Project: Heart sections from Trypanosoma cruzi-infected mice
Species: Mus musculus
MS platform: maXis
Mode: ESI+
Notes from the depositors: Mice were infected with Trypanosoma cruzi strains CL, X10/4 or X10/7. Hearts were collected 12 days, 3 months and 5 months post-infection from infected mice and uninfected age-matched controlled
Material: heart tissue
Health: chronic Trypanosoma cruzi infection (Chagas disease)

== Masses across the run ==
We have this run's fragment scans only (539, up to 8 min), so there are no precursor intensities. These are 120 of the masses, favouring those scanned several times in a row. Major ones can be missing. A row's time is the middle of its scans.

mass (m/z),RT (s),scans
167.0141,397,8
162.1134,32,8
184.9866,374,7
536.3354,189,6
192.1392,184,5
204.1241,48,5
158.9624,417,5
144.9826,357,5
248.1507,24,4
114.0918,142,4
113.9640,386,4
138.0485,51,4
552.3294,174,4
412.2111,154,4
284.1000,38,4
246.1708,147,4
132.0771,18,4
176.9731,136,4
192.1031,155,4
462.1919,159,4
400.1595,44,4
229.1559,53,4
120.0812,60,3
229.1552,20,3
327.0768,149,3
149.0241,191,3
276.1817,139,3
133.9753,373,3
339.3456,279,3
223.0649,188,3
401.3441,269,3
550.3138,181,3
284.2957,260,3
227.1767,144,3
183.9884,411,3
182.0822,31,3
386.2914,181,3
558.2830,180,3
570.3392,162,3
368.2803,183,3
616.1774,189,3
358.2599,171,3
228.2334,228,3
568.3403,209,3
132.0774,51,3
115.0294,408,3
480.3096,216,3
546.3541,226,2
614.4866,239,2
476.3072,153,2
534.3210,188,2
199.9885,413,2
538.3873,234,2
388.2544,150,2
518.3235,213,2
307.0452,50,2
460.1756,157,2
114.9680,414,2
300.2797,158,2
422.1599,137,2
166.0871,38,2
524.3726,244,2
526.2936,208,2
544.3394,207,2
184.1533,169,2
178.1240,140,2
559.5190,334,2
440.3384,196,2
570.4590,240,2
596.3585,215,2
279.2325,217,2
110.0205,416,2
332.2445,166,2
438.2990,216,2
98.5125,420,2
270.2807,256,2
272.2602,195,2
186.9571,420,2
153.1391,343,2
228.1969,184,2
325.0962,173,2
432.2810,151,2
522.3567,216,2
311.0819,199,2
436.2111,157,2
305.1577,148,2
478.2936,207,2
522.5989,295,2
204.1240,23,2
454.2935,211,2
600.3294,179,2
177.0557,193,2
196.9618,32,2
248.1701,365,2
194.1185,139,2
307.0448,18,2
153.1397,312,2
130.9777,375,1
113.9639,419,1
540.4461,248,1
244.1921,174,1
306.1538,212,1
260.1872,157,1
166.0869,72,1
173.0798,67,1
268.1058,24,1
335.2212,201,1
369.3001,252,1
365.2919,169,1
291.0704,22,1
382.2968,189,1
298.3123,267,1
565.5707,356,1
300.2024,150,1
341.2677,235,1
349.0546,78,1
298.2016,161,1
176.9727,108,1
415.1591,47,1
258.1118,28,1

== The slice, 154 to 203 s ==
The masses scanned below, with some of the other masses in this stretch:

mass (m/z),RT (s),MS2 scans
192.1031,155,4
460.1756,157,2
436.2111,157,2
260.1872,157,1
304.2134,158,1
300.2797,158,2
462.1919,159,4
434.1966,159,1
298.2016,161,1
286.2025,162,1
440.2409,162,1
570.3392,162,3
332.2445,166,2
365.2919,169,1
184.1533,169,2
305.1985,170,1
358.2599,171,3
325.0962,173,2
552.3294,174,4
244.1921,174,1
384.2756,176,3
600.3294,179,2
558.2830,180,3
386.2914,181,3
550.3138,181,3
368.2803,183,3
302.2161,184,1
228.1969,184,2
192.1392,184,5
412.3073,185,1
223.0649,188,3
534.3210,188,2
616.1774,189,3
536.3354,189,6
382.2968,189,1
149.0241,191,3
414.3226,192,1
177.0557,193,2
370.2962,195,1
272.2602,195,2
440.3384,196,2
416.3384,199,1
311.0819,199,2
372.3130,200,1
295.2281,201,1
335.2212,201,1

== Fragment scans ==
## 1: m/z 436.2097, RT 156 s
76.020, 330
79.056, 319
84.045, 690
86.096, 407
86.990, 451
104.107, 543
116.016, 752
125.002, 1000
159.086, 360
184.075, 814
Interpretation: Fragments with one fitting formula: 104.107 C5H14NO+, 86.096 C5H12N+, 84.045 C4H6NO+, 79.056 C6H7+. Possible markers: 104.107 (choline), 84.045 (glutamate or glutamine fragment). Formula: undetermined. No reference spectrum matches.

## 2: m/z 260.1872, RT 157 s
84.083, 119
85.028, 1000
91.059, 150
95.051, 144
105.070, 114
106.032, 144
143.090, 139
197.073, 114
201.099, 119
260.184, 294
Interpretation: Best ion formula, uncertain: C13H26NO4+. Confidence 0.88.
Fragment ions: 85.028: C4H5O2+; 105.070: C8H9+; 260.184: C13H26NO4+ (precursor)

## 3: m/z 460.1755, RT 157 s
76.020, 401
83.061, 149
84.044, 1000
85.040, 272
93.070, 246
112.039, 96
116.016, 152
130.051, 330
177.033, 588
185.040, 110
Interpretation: Best ion formula, uncertain: C19H30N3O8S+. Confidence 0.61.
Fragment ions: 76.020: C2H6NS+; 83.061: C4H7N2+; 84.044: C4H6NO+; 85.040: C3H5N2O+; 93.070: C7H9+; 112.039: C5H6NO2+; 116.016: C4H6NOS+; 130.051: C5H8NO3+
Structure candidates for C19H29N3O8S [M+H]+, most likely first: CCC=CC=CC(CC(=O)O)SCC(NC(=O)CCC(N)C(=O)O)C(=O)NCC(=O)O (in silico): 0.10; something else: 0.90

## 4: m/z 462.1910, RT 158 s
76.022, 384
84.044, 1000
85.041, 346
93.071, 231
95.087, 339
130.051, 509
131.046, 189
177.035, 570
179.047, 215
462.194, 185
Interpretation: C19H32N3O8S+; most likely C19H31N3O8S as [M+H]+. No structure assigned. Confidence 0.82. Class: Carboxylic acids and derivatives.
Fragment ions: 76.022: C2H6NS+; 84.044: C4H6NO+; 85.041: C3H5N2O+; 93.071: C7H9+; 95.087: C7H11+; 130.051: C5H8NO3+; 131.046: C4H7N2O3+; 179.047: C8H7N2O3+; 462.194: C19H32N3O8S+ (precursor)
Structure candidates for C19H31N3O8S [M+H]+, most likely first: CCCCCC1OC(=O)CC1SCC(NC(=O)CCC(N)C(=O)O)C(=O)NCC(=O)O (in silico): 0.08; CCCCC=CC(CC(=O)O)SCC(NC(=O)CCC(N)C(=O)O)C(=O)NCC(=O)O (in silico): 0.03; something else: 0.89

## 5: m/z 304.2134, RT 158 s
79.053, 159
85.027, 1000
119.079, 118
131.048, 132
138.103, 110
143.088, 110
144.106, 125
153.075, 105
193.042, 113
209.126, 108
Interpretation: A weak lead: CAR 8:0;O, C15H29NO5, [M+H]+. A better scan would help confirm this. Confidence 0.52.
Fragment ions: 79.053: C6H7+; 85.027: C4H5O2+; 153.075: C5H13O5+

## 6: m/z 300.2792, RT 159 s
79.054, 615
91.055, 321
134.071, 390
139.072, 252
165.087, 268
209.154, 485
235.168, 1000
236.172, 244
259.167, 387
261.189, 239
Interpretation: Fragments with one fitting formula: 91.055 C7H7+. Possible markers: 91.055 (benzyl or tropylium). Formula: undetermined. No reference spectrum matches.

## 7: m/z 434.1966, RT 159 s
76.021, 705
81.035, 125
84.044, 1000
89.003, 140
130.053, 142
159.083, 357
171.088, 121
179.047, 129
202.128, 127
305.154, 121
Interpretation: C18H32N3O7S+; most likely C18H31N3O7S as [M+H]+. No structure assigned. Confidence 0.86. Class: Carboxylic acids and derivatives. A better scan would help confirm this.
Fragment ions: 76.021: C2H6NS+; 81.035: C5H5O+; 84.044: C4H6NO+; 179.047: C8H7N2O3+; 202.128: C10H20NOS+; 305.154: C13H25N2O4S+
Structure candidates for C18H31N3O7S [M+H]+, most likely first: CCCCCC(=O)CCSCC(NC(=O)CCC(N)C(=O)O)C(=O)NCC(=O)O (in silico): 0.12; CCCCCC(CC=O)SCC(NC(=O)CCC(N)C(=O)O)C(=O)NCC(=O)O: 0.09; something else: 0.79

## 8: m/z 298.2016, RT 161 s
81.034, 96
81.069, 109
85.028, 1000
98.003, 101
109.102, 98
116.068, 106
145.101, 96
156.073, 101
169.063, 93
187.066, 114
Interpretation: Ion formula C16H28NO4+; adduct and structure open. Confidence 0.92. Class: Fatty Acyls.
Fragment ions: 81.034: C5H5O+; 81.069: C6H9+; 85.028: C4H5O2+; 109.102: C8H13+; 145.101: C11H13+

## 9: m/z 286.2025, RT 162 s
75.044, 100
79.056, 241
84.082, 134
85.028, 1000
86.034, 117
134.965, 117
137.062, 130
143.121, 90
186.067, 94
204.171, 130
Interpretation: Best ion formula, uncertain: C15H28NO4+. Confidence 0.74.
Fragment ions: 75.044: C3H7O2+; 79.056: C6H7+; 84.082: C5H10N+; 85.028: C4H5O2+

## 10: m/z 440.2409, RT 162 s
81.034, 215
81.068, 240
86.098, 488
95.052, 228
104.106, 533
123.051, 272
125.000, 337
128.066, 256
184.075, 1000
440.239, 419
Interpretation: A weak lead: PC 11:0, C19H38NO8P, [M+H]+. A better scan would help confirm this. Confidence 0.74.
Fragment ions: 81.034: C5H5O+; 86.098: C5H12N+; 104.106: C5H14NO+; 125.000: C2H6O4P+; 440.239: C19H39NO8P+ (precursor)

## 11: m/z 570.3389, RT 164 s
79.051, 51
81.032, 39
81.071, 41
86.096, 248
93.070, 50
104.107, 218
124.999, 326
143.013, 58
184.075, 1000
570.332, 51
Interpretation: Fragments with one fitting formula: 104.107 C5H14NO+, 86.096 C5H12N+. Possible markers: 104.107 (choline). Formula: undetermined. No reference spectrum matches.

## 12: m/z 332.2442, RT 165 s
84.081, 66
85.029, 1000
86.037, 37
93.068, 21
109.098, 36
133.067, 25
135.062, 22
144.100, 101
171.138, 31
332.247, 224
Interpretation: Best ion formula, uncertain: C17H34NO5+. A better scan would help confirm this. Confidence 0.77.
Fragment ions: 84.081: C5H10N+; 85.029: C4H5O2+; 332.247: C17H34NO5+ (precursor)

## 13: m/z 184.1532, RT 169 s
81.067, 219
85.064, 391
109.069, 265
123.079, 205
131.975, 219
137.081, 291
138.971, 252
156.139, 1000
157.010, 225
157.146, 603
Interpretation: Likely inorganic or metal-containing ion. A better scan would help confirm this. Confidence 0.75.

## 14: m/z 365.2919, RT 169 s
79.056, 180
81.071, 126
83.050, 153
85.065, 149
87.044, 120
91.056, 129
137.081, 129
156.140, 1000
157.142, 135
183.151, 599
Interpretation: Best ion formula, uncertain: C20H37N4O2+. A better scan would help confirm this. Confidence 0.89.
Fragment ions: 79.056: C6H7+; 81.071: C6H9+; 83.050: C5H7O+; 85.065: C5H9O+; 87.044: C4H7O2+; 91.056: C7H7+; 156.140: C9H18NO+; 183.151: C10H19N2O+

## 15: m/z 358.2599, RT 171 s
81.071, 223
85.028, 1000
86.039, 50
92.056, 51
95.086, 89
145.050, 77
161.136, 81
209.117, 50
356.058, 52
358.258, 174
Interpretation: [M+H]+ of CAR 12:1;O, C19H35NO5 (rule-based lipid annotation).
Fragment ions: 81.071: C6H9+; 85.028: C4H5O2+; 95.086: C7H11+; 145.050: C6H9O4+; 358.258: C19H36NO5+ (precursor)

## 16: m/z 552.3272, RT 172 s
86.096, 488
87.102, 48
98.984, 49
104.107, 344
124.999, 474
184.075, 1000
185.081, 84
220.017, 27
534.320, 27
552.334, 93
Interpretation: A weak lead: PC 18:1;O, C26H50NO9P, [M+H]+. Confidence 0.74.
Fragment ions: 86.096: C5H12N+; 98.984: H4O4P+; 104.107: C5H14NO+; 124.999: C2H6O4P+; 552.334: C26H51NO9P+ (precursor)

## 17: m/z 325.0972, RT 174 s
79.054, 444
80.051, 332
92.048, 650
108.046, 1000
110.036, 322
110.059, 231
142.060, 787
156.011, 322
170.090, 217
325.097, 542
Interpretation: C13H17N4O4S+; most likely C13H16N4O4S as [M+H]+. No structure assigned. Confidence 0.80. Class: Benzene and substituted derivatives.
Fragment ions: 79.054: C6H7+; 80.051: C5H6N+; 108.046: C6H6NO+; 110.059: C6H8NO+; 156.011: C6H6NO2S+; 325.097: C13H17N4O4S+ (precursor)
Structure candidates for C13H16N4O4S [M+H]+, most likely first: CCOc1ncnc(NS(=O)(=O)c2ccc(N)cc2)c1OC: 0.10; something else: 0.90

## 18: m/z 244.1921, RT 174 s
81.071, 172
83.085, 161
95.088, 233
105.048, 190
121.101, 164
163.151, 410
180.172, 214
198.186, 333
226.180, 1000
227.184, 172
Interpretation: [M+H]+ of C13H25NO3; a weak lead is N-Undecanoylglycine, CCCCCCCCCCC(=O)NCC(=O)O or something close to it. Confidence 0.58.
Fragment ions: 81.071: C6H9+; 83.085: C6H11+; 121.101: C9H13+; 198.186: C12H24NO+ (CH2O2 lost); 226.180: C13H24NO2+ (H2O lost)
Structure candidates for C13H25NO3 [M+H]+, most likely first: N-Undecanoylglycine, CCCCCCCCCCC(=O)NCC(=O)O: 0.45; something else: 0.55

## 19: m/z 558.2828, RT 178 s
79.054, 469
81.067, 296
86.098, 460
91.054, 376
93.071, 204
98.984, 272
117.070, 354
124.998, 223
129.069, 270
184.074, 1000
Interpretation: Fragments with one fitting formula: 117.070 C9H9+, 93.071 C7H9+, 86.098 C5H12N+, 79.054 C6H7+. Formula: undetermined. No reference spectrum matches.

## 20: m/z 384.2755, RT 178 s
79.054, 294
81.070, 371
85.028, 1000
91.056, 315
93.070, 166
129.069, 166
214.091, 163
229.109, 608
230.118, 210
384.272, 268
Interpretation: Best ion formula, uncertain: C21H38NO5+. Confidence 0.79. Class: Fatty Acyls.
Fragment ions: 79.054: C6H7+; 81.070: C6H9+; 85.028: C4H5O2+; 91.056: C7H7+; 93.070: C7H9+; 129.069: C10H9+; 229.109: C11H17O5+; 384.272: C21H38NO5+ (precursor)

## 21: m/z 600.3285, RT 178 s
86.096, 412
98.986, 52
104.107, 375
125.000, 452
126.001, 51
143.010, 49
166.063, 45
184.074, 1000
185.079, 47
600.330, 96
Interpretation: C30H51NO9P+; most likely C30H50NO9P as [M+H]+. No structure assigned. Confidence 0.71. Class: Glycerophospholipids.
Fragment ions: 86.096: C5H12N+; 104.107: C5H14NO+; 125.000: C2H6O4P+; 143.010: C2H8O5P+; 166.063: C5H13NO3P+; 184.074: C5H15NO4P+; 600.330: C30H51NO9P+ (precursor)

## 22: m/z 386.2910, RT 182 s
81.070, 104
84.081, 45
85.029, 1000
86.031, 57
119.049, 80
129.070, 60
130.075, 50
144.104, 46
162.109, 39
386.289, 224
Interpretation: Fragments are those of a acylcarnitine. Mass fits CAR 14:1;O, C21H39NO5, as [M+H]+. Only the carbons, unsaturation and extra oxygens of the chain are known.
Fragment ions: 81.070: C6H9+; 84.081: C5H10N+; 85.029: C4H5O2+; 119.049: C8H7O+; 129.070: C10H9+; 144.104: C7H14NO2+; 386.289: C21H40NO5+ (precursor)

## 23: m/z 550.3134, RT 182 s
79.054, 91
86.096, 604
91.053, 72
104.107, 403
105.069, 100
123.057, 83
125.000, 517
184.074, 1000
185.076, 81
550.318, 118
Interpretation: Ion formula C26H49NO9P+; adduct and structure open. Confidence 0.93. Class: Glycerophospholipids.
Fragment ions: 79.054: C6H7+; 86.096: C5H12N+; 104.107: C5H14NO+; 105.069: C8H9+; 125.000: C2H6O4P+; 184.074: C5H15NO4P+; 550.318: C26H49NO9P+ (precursor)

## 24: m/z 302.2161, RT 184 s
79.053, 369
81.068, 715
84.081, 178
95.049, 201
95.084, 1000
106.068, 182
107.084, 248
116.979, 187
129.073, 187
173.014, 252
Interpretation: Fragments with one fitting formula: 84.081 C5H10N+. Possible markers: 84.081 (lysine or pipecolate immonium). Formula: undetermined. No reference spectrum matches.

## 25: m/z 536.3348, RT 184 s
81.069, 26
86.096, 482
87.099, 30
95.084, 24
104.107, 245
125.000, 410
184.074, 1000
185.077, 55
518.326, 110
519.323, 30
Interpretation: C26H51NO8P+; most likely C26H50NO8P as [M+H]+. No structure assigned. Confidence 0.99. Class: Glycerophospholipids.
Fragment ions: 86.096: C5H12N+; 104.107: C5H14NO+; 125.000: C2H6O4P+; 184.074: C5H15NO4P+; 518.326: C26H49NO7P+ (H2O lost)

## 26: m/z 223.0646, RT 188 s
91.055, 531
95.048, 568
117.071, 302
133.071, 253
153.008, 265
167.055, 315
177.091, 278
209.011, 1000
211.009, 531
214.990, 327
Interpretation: Fragments with one fitting formula: 117.071 C9H9+, 91.055 C7H7+. Possible markers: 91.055 (benzyl or tropylium). Formula: undetermined. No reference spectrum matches.

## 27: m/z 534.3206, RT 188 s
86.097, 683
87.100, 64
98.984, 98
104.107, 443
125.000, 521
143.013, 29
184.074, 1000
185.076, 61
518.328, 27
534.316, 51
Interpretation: Likely the lipid PC 18:2 (C26H48NO8P, [M+H]+). Confidence 0.70.
Fragment ions: 86.097: C5H12N+; 98.984: H4O4P+; 104.107: C5H14NO+; 125.000: C2H6O4P+; 184.074: C5H15NO4P+; 534.316: C26H49NO8P+ (precursor)

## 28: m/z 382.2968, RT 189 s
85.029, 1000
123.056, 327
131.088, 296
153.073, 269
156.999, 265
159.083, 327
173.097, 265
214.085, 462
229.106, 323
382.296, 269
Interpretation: Best ion formula, uncertain: C22H40NO4+. Much of the strong signal is not assigned to this ion.

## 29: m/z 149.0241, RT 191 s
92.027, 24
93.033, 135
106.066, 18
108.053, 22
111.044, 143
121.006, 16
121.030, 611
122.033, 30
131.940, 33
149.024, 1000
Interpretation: Ion formula C8H5O3+; adduct and structure open. A better scan would help confirm this.

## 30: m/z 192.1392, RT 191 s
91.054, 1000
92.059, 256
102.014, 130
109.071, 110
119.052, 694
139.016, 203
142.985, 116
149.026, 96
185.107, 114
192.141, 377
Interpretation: Ion formula C12H18NO+; adduct and structure open. Much of the strong signal is not assigned to this ion.

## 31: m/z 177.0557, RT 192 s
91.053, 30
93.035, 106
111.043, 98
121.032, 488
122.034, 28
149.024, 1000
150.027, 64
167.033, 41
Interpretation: Ion formula C10H9O3+; adduct and structure open. A better scan would help confirm this. Confidence 0.98.
Fragment ions: 93.035: C6H5O+ (C4H4O2 lost); 149.024: C8H5O3+ (C2H4 lost)
Structure candidates for C10H10O4 [M+H-H2O]+, most likely first: Monoethyl phthalate, CCOC(=O)c1ccccc1C(=O)O: 0.32; something else: 0.68

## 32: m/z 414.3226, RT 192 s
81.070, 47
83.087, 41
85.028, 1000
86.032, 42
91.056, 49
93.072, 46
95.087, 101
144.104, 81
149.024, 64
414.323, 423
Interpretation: Best ion formula, uncertain: C23H44NO5+. Confidence 0.87.
Fragment ions: 81.070: C6H9+; 83.087: C6H11+; 85.028: C4H5O2+; 95.087: C7H11+; 149.024: C8H5O3+; 414.323: C23H44NO5+ (precursor)

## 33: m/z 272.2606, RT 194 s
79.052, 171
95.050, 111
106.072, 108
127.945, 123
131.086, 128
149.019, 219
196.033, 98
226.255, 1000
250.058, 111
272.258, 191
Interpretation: Best ion formula, uncertain: C16H34NO2+. Confidence 0.57.
Fragment ions: 95.050: C6H7O+; 226.255: C15H32N+ (CH2O2 lost); 272.258: C16H34NO2+ (precursor)
Structure candidates for C16H33NO2 [M+H]+, most likely first: 2-(hexylamino)decanoic acid, CCCCCCCCC(NCCCCCC)C(=O)O: 0.10; something else: 0.90

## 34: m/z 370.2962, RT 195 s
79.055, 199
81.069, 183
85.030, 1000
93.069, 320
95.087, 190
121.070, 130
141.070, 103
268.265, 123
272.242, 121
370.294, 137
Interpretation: Best ion formula, uncertain: C21H40NO4+. Confidence 0.88.
Fragment ions: 79.055: C6H7+; 81.069: C6H9+; 85.030: C4H5O2+; 93.069: C7H9+; 95.087: C7H11+; 141.070: C11H9+; 268.265: C17H34NO+; 370.294: C21H40NO4+ (precursor)

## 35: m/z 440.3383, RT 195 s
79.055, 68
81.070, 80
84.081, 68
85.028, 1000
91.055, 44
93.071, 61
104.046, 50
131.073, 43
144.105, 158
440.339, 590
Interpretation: Ion formula C25H46NO5+; adduct and structure open. A better scan would help confirm this. Confidence 0.95.
Fragment ions: 79.055: C6H7+; 81.070: C6H9+; 84.081: C5H10N+; 85.028: C4H5O2+; 91.055: C7H7+; 93.071: C7H9+; 440.339: C25H46NO5+ (precursor)

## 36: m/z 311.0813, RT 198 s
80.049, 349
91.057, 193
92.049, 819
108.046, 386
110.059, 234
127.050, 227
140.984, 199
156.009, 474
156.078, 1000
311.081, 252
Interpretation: Likely Sulfadimethoxine, COc1cc(NS(=O)(=O)c2ccc(N)cc2)nc(OC)n1 (C12H14N4O4S, [M+H]+). Confidence 0.78.
Fragment ions: 80.049: C5H6N+; 91.057: C4H11S+; 92.049: C6H6N+ (*c1ccc(N)cc1); 127.050: C5H7N2O2+; 156.078: C6H10N3O2+ (*Nc1cc(OC)nc(OC)n1); 311.081: C12H15N4O4S+ (precursor)
Structure candidates for C12H14N4O4S [M+H]+, most likely first: Sulfadimethoxine, COc1cc(NS(=O)(=O)c2ccc(N)cc2)nc(OC)n1: 0.78; sulphamoprine, COc1cc(OC)nc(NS(=O)(=O)c2ccc(N)cc2)n1: 0.08; Sulfadoxine, COc1ncnc(NS(=O)(=O)c2ccc(N)cc2)c1OC: 0.06; something else: 0.08

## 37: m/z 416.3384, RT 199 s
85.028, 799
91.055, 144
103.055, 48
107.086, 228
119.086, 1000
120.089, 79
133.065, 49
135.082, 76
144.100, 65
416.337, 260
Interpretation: Best ion formula, uncertain: C23H46NO5+. A better scan would help confirm this. Confidence 0.74.
Fragment ions: 85.028: C4H5O2+; 91.055: C7H7+; 103.055: C8H7+; 107.086: C8H11+; 119.086: C9H11+; 133.065: C9H9O+; 135.082: C9H11O+; 416.337: C23H46NO5+ (precursor)

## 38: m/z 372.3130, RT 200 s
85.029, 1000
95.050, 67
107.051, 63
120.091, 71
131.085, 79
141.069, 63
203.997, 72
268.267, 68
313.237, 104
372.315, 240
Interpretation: Best ion formula, uncertain: C21H42NO4+. Confidence 0.80. Class: Fatty Acyls.
Fragment ions: 85.029: C4H5O2+; 95.050: C6H7O+; 131.085: C10H11+; 141.069: C11H9+; 313.237: C18H33O4+ (C3H9N lost); 372.315: C21H42NO4+ (precursor)

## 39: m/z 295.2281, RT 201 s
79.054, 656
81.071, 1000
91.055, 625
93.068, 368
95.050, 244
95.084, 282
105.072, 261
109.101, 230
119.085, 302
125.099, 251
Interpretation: Ion formula C18H31O3+; adduct and structure open.

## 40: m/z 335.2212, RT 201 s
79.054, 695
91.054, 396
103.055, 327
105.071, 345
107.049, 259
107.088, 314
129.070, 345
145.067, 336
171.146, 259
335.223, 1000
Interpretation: Best ion formula, uncertain: C20H31O4+. Much of the strong signal is not assigned to this ion.

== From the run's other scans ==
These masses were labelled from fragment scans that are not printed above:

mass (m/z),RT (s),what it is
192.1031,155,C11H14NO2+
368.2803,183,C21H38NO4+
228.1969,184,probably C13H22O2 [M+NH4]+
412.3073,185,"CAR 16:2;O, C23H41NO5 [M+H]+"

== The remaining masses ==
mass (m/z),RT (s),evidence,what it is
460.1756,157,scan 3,tentatively C19H30N3O8S+
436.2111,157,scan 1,unknown
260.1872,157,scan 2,tentatively C13H26NO4+
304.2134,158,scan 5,"tentatively CAR 8:0;O, C15H29NO5 [M+H]+"
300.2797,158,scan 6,unknown
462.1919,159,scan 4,probably C19H31N3O8S [M+H]+
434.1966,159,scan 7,probably C18H31N3O7S [M+H]+
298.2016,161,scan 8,C16H28NO4+
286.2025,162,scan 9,tentatively C15H28NO4+
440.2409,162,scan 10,"tentatively PC 11:0, C19H38NO8P [M+H]+"
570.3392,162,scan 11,unknown
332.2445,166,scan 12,tentatively C17H34NO5+
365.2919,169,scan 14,tentatively C20H37N4O2+
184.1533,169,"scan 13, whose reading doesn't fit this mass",unknown
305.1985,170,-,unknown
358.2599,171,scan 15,"CAR 12:1;O, C19H35NO5 [M+H]+"
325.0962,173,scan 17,probably C13H16N4O4S [M+H]+
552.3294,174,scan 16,"tentatively PC 18:1;O, C26H50NO9P [M+H]+"
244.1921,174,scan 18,"tentatively N-Undecanoylglycine or an isomer, C13H25NO3 [M+H]+"
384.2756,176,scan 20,tentatively C21H38NO5+
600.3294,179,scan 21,probably C30H50NO9P [M+H]+
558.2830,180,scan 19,unknown
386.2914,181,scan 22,"CAR 14:1;O, C21H39NO5 [M+H]+"
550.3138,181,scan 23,C26H49NO9P+
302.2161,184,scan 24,unknown
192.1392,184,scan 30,probably C12H18NO+ (the spectrum may be mixed)
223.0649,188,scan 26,unknown
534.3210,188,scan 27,"likely PC 18:2, C26H48NO8P [M+H]+"
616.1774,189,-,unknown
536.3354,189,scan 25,probably C26H50NO8P [M+H]+
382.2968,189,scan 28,tentatively C22H40NO4+ (the spectrum may be mixed)
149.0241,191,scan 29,probably C8H5O3+
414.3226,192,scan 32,tentatively C23H44NO5+
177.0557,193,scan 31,probably C10H9O3+
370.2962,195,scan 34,tentatively C21H40NO4+
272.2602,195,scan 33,tentatively C16H34NO2+
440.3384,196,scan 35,probably C25H46NO5+
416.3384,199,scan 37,tentatively C23H46NO5+
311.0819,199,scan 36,"likely Sulfadimethoxine, C12H14N4O4S [M+H]+, often an added standard"
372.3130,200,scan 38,tentatively C21H42NO4+
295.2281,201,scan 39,probably C18H31O3+
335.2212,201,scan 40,tentatively C20H31O4+ (the spectrum may be mixed)